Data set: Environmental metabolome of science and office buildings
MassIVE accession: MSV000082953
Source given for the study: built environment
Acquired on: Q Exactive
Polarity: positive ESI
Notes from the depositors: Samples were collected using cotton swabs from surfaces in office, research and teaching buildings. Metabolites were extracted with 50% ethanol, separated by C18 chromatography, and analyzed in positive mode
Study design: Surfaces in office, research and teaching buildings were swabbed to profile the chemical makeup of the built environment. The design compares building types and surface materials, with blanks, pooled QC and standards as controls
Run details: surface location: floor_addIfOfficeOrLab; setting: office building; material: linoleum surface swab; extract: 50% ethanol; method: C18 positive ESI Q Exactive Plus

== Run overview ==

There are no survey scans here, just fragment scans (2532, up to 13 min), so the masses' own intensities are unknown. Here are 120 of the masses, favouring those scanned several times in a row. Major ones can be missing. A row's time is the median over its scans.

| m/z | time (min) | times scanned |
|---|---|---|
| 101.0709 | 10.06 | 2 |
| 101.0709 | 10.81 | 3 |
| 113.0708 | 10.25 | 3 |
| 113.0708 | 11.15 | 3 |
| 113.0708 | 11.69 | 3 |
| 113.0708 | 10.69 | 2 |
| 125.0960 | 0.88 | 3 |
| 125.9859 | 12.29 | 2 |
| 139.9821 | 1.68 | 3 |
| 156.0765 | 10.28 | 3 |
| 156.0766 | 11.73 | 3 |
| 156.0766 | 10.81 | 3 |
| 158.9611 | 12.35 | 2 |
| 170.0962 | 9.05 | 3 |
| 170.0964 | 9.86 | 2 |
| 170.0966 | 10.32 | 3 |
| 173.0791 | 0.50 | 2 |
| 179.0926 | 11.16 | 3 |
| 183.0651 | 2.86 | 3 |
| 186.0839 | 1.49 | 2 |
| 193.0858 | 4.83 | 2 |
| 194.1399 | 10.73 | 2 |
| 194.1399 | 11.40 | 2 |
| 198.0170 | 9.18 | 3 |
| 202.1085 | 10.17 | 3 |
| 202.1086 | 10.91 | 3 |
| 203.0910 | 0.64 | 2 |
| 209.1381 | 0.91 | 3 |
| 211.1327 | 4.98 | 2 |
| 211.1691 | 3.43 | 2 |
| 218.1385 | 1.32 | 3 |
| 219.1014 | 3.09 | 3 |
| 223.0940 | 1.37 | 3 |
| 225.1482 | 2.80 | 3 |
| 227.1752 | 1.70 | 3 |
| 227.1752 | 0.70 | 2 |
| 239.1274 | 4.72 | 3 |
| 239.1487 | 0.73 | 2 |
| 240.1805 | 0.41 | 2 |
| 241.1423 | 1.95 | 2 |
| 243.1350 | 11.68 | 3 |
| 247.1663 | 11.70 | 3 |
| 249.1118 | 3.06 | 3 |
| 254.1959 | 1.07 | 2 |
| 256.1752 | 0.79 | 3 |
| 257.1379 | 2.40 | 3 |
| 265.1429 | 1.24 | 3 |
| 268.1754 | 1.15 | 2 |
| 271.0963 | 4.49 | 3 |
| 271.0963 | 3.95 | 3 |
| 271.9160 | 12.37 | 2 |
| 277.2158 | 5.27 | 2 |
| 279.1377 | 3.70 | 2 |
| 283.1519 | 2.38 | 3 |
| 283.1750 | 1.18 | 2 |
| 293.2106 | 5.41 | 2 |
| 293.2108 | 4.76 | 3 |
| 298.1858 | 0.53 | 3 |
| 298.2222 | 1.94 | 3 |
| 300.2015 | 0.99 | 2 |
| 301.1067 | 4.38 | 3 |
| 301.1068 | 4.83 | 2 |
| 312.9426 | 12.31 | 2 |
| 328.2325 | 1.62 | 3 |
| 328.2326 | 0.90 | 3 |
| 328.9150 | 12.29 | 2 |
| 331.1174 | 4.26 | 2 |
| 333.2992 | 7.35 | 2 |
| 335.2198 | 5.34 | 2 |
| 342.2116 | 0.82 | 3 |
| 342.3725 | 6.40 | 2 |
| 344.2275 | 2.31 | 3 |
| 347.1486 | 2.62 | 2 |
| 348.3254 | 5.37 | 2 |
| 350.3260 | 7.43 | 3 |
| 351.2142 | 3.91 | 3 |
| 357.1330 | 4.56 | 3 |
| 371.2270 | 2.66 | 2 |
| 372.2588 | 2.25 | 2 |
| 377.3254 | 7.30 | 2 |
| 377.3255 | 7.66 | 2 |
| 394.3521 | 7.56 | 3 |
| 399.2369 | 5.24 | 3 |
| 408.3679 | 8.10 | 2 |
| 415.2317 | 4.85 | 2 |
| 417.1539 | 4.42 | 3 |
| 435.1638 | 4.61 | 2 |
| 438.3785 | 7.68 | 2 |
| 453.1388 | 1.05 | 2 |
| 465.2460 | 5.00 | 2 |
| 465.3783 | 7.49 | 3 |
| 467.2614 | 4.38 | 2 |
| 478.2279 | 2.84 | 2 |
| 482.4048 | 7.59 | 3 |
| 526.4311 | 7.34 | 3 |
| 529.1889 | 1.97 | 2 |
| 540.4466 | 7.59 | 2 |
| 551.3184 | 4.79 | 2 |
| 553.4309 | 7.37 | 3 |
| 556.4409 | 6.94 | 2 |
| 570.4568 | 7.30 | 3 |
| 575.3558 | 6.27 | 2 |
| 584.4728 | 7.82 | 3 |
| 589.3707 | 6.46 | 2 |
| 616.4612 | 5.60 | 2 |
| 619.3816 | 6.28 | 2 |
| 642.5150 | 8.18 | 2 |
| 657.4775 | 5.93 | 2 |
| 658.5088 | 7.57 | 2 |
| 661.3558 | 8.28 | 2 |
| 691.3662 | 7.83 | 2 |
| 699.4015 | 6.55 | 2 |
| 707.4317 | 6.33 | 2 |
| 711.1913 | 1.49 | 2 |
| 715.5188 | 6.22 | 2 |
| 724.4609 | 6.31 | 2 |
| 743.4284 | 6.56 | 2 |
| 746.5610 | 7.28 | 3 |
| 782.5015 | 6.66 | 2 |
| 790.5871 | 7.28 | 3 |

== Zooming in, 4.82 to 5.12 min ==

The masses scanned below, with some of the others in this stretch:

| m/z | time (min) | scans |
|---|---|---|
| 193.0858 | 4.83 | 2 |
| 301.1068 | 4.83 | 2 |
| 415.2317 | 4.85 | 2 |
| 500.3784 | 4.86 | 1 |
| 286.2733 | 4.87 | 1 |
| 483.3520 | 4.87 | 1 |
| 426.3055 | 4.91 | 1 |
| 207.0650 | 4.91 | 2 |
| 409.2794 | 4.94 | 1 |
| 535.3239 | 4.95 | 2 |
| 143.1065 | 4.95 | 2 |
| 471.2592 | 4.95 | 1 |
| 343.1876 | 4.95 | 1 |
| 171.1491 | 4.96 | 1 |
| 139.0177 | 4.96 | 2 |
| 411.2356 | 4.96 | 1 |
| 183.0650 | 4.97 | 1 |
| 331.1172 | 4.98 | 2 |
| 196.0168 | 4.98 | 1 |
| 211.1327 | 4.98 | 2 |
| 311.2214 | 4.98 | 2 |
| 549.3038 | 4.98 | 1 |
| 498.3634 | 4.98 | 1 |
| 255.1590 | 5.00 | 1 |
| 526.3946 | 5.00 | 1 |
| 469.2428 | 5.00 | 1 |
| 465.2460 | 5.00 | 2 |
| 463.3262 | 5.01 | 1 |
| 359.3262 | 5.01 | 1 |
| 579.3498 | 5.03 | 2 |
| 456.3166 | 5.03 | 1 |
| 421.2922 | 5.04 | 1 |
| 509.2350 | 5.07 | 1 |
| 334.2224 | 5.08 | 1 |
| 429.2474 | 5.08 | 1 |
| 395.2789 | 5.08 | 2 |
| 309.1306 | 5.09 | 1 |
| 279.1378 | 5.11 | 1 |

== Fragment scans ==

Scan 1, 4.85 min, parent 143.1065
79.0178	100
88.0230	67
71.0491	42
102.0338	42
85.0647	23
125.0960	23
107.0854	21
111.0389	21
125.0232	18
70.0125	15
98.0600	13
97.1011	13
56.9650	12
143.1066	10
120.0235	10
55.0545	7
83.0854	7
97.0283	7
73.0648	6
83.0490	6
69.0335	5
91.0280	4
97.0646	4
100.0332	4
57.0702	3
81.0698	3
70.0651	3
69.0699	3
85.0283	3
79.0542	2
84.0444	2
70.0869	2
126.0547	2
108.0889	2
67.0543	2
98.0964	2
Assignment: Neutral losses: H2O to 125.0960, 2 H2O to 107.0854, CH2O2 to 97.1011. Likely formula C8H14O2 ([M+H]+, ion C8H15O2+). Much of the strong signal is not assigned to this ion.

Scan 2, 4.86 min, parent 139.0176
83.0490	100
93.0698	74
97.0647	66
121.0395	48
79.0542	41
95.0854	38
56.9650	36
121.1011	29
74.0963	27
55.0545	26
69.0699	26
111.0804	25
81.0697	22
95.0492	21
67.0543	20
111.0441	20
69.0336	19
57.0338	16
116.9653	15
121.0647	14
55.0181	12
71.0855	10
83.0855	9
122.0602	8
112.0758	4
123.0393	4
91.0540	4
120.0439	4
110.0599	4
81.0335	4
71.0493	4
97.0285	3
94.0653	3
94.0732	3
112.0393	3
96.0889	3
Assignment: Low-mass fragments fit 57.0338 C3H5O+, 55.0545 C4H7+.

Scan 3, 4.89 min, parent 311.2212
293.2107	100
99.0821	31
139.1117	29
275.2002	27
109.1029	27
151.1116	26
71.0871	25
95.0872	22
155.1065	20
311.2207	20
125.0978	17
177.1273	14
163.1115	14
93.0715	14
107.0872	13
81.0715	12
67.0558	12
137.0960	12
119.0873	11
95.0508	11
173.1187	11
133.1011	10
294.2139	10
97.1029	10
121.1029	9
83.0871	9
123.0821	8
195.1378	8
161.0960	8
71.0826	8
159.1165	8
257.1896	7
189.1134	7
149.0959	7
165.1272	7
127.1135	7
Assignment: Neutral losses: H2O to 293.2107, 2 H2O to 275.2002. The ion is C18H31O4+. This scan alone may not settle the call. Confidence 0.98.

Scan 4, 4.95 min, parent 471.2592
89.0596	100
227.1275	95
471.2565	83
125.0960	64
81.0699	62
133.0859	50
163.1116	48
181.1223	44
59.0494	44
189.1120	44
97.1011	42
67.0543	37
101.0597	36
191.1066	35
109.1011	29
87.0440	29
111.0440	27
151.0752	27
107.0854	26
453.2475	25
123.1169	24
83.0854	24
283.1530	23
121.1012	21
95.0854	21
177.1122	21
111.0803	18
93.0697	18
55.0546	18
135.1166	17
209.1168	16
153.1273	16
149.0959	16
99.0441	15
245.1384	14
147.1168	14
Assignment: Neutral losses: H2O to 453.2475. Tentative composition C24H39O9+. Confidence 0.56.

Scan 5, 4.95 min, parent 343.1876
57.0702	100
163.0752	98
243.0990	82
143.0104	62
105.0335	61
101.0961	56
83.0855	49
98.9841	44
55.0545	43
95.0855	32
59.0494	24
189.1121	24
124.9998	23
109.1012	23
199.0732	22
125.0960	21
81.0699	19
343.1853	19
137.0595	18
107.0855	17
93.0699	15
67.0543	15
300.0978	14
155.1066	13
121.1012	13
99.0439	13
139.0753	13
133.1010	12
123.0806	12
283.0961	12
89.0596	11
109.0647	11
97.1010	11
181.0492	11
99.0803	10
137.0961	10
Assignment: [M+H]+ of C14H31O7P; a weak lead is bis(2-butoxyethyl) 2-hydroxyethyl phosphate, CCCCOCCOP(=O)(OCCO)OCCOCCCC or something close to it. Confidence 0.52. Likely class: Organic phosphoric acids and derivatives.
Ranked candidates for C14H31O7P [M+H]+: 0.22 bis(2-butoxyethyl) 2-hydroxyethyl phosphate, CCCCOCCOP(=O)(OCCO)OCCOCCCC; 0.05 CCCCOCCOCCOP(=O)(O)OCCOCCCC (in silico); 0.73 none of these

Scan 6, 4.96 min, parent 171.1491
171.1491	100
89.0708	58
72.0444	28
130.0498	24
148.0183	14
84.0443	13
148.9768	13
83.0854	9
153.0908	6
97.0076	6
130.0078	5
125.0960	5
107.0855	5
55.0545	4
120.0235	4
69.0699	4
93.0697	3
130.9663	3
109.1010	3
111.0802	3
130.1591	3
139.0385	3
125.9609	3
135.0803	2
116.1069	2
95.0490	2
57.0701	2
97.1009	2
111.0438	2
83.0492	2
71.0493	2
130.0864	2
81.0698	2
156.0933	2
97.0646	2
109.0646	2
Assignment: Likely formula C9H18N2O ([M+H]+, ion C9H19N2O+). Confidence 0.89.
Ranked candidates for C9H18N2O [M+H]+: 0.14 3-Cyclohexyl-1,1-dimethylurea, CN(C)C(=O)NC1CCCCC1; 0.86 none of these

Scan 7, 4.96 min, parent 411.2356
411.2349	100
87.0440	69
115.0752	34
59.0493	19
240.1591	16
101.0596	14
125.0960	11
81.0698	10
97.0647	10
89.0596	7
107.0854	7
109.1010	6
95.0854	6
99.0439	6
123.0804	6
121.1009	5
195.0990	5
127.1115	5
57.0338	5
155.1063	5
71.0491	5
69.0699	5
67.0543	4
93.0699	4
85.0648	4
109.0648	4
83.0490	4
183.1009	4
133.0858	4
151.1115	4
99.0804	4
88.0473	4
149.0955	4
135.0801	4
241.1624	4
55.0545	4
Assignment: Low-mass fragments fit 125.0960 C8H13O+, 115.0752 C6H11O2+, 101.0596 C5H9O2+, 87.0440 C4H7O2+, 59.0493 C3H7O+.

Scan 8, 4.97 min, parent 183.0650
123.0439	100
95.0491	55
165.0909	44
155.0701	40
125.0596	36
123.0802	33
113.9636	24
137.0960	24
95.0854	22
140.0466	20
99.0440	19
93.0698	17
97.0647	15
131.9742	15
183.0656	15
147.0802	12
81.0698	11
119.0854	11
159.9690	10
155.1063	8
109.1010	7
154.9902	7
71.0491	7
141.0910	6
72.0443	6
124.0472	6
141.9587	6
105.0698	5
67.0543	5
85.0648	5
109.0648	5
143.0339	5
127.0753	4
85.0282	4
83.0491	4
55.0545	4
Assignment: Neutral losses: CO to 155.0701, C2H4O2 to 123.0439, C3H2O3 to 97.0647. [M+H]+ of C9H10O4; a weak lead is Syringaldehyde, COc1cc(C=O)cc(OC)c1O or something close to it. Confidence 0.56.
Ranked candidates for C9H10O4 [M+H]+: 0.35 Syringaldehyde, COc1cc(C=O)cc(OC)c1O; 0.06 COC(=O)C12C=CC(C=CC1)OO2; 0.06 methyl 5-formyl-4,5-dihydrooxepine-2-carboxylate, COC(=O)C1=CCC(C=O)C=CO1; 0.53 none of these

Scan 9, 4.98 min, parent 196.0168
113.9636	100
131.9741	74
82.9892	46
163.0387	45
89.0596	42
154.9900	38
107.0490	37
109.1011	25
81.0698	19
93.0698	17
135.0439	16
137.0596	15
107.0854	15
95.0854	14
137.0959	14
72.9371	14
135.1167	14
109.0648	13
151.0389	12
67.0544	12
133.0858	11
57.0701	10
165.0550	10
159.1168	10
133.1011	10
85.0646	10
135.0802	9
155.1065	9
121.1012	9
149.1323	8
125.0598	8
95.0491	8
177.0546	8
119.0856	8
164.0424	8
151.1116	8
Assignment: Reads as iron adduct ion (FeC6H10N3O+). This scan alone may not settle the call. Confidence 0.72.

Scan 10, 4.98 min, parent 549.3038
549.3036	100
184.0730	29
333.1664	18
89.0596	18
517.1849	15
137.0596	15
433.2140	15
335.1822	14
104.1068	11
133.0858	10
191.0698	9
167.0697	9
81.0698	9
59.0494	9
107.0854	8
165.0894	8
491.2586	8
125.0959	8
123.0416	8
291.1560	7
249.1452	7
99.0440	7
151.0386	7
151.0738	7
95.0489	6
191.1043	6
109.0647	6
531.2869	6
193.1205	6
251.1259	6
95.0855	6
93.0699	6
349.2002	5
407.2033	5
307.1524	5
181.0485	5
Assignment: Low-mass fragments fit 137.0596 C8H9O2+, 133.0858 C6H13O3+, 104.1068 C5H14NO+, 89.0596 C4H9O2+, 81.0698 C6H9+. Often a marker: 133.0858 (polyethylene glycol unit), 104.1068 (choline), 89.0596 (polyethylene glycol unit); isomers are possible.

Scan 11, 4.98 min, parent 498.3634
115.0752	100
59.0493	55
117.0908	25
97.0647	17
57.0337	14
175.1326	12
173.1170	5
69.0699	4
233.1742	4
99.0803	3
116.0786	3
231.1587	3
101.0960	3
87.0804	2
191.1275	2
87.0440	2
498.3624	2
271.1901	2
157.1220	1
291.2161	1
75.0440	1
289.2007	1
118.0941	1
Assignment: Likely formula C24H48O9 ([M+NH4]+, ion C24H52NO9+). Confidence 0.86. Likely class: Organooxygen compounds.

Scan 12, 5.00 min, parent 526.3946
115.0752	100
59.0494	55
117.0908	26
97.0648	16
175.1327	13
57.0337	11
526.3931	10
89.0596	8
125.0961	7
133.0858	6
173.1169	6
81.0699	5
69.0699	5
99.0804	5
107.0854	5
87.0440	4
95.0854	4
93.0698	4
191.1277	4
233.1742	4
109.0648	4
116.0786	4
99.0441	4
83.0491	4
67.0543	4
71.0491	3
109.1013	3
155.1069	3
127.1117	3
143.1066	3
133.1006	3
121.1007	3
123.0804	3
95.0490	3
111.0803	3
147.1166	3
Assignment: Tentative composition C26H56NO9+. Another ion of the same compound would help confirm this. Confidence 0.70.

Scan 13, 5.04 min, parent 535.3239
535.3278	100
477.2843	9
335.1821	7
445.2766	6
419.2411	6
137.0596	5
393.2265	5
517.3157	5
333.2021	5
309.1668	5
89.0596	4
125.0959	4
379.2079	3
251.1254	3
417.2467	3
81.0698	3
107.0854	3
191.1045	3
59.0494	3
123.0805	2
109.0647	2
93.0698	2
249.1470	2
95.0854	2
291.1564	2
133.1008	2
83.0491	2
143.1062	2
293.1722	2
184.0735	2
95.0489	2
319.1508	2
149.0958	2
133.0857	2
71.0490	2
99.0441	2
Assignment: Low-mass fragments fit 137.0596 C8H9O2+, 125.0959 C8H13O+, 107.0854 C8H11+, 89.0596 C4H9O2+, 81.0698 C6H9+. Often a marker: 89.0596 (polyethylene glycol unit); isomers are possible.

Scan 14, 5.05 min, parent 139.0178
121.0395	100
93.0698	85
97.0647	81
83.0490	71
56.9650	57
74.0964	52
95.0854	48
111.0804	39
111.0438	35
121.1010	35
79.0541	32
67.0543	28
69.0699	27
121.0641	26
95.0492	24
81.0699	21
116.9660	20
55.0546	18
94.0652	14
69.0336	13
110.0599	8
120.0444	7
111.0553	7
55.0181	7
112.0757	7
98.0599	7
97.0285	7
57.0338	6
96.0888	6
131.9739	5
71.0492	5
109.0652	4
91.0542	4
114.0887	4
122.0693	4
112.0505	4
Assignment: Low-mass fragments fit 57.0338 C3H5O+, 55.0546 C4H7+.

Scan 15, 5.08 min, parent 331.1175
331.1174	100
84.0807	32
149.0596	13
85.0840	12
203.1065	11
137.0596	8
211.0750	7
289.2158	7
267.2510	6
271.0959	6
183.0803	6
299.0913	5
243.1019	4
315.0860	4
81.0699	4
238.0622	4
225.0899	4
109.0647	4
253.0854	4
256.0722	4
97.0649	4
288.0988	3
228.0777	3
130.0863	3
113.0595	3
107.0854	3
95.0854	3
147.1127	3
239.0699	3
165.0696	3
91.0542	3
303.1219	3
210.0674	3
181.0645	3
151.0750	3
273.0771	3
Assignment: Neutral losses: CH4O to 299.0913, C2H4O2 to 271.0959. Low-mass fragments fit 137.0596 C8H9O2+, 109.0647 C7H9O+, 97.0649 C6H9O+, 84.0807 C5H10N+, 81.0699 C6H9+. Often a marker: 84.0807 (lysine or pipecolate immonium); isomers are possible.

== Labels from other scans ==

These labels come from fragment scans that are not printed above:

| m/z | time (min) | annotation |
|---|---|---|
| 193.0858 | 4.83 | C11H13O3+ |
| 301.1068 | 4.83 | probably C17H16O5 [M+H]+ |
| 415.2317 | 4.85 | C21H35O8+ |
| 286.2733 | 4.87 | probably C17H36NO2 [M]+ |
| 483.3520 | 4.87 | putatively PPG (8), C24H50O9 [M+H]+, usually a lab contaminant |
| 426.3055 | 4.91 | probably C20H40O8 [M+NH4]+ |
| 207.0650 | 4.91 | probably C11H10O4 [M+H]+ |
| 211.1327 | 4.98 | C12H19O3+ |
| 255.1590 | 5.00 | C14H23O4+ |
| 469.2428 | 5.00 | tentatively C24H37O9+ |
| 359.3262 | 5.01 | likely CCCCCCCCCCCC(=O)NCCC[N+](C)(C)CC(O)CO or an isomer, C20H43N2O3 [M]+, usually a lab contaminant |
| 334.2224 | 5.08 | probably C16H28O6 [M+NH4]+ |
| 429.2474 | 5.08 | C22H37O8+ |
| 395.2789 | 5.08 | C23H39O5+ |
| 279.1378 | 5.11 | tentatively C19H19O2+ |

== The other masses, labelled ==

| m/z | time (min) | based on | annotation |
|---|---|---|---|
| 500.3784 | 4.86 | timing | probably [M+NH4]+ of the molecule that gives 483.3520 (putatively PPG (8)), usually a lab contaminant |
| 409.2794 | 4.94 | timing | probably [M+H]+ of the molecule that gives 426.3055 (C20H40O8) |
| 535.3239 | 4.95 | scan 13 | unknown |
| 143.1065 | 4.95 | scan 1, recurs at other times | probably C8H14O2 [M+H]+ (the spectrum may be mixed) (perhaps background, or a peak's tail) |
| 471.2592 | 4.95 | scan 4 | tentatively C24H39O9+ |
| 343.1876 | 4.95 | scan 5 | tentatively bis(2-butoxyethyl) 2-hydroxyethyl phosphate or an isomer, C14H31O7P [M+H]+, usually a lab contaminant |
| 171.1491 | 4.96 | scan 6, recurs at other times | probably C9H18N2O [M+H]+ (perhaps background, or a peak's tail) |
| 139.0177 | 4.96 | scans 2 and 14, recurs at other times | unknown (perhaps background, or a peak's tail) |
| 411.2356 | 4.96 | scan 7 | unknown |
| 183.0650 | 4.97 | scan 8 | tentatively Syringaldehyde or an isomer, C9H10O4 [M+H]+ |
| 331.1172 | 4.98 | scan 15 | unknown |
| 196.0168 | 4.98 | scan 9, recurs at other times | probably an iron adduct ion (perhaps background, or a peak's tail) |
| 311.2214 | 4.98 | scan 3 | probably C18H31O4+ |
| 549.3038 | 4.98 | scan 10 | unknown |
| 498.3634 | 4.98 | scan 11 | probably C24H48O9 [M+NH4]+ |
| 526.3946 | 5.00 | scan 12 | tentatively C26H56NO9+ |
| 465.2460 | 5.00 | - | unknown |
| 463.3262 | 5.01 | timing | probably [M+H-H2O]+ of the molecule that gives 498.3634 (C24H48O9) |
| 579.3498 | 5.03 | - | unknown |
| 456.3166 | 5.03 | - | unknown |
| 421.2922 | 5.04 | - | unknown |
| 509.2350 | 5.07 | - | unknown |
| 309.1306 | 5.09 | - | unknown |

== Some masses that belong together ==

- At 4.87 min, 2 masses probably come from one molecule, putatively PPG (8) (C24H50O9), usually a lab contaminant: 483.3520 [M+H]+ and 500.3784 [M+NH4]+.
- At 4.91 min, 2 masses probably come from one molecule, C20H40O8: 426.3055 [M+NH4]+ and 409.2794 [M+H]+.
- At 4.98 min, 2 masses probably come from one molecule, C24H48O9: 498.3634 [M+NH4]+ and 463.3262 [M+H-H2O]+.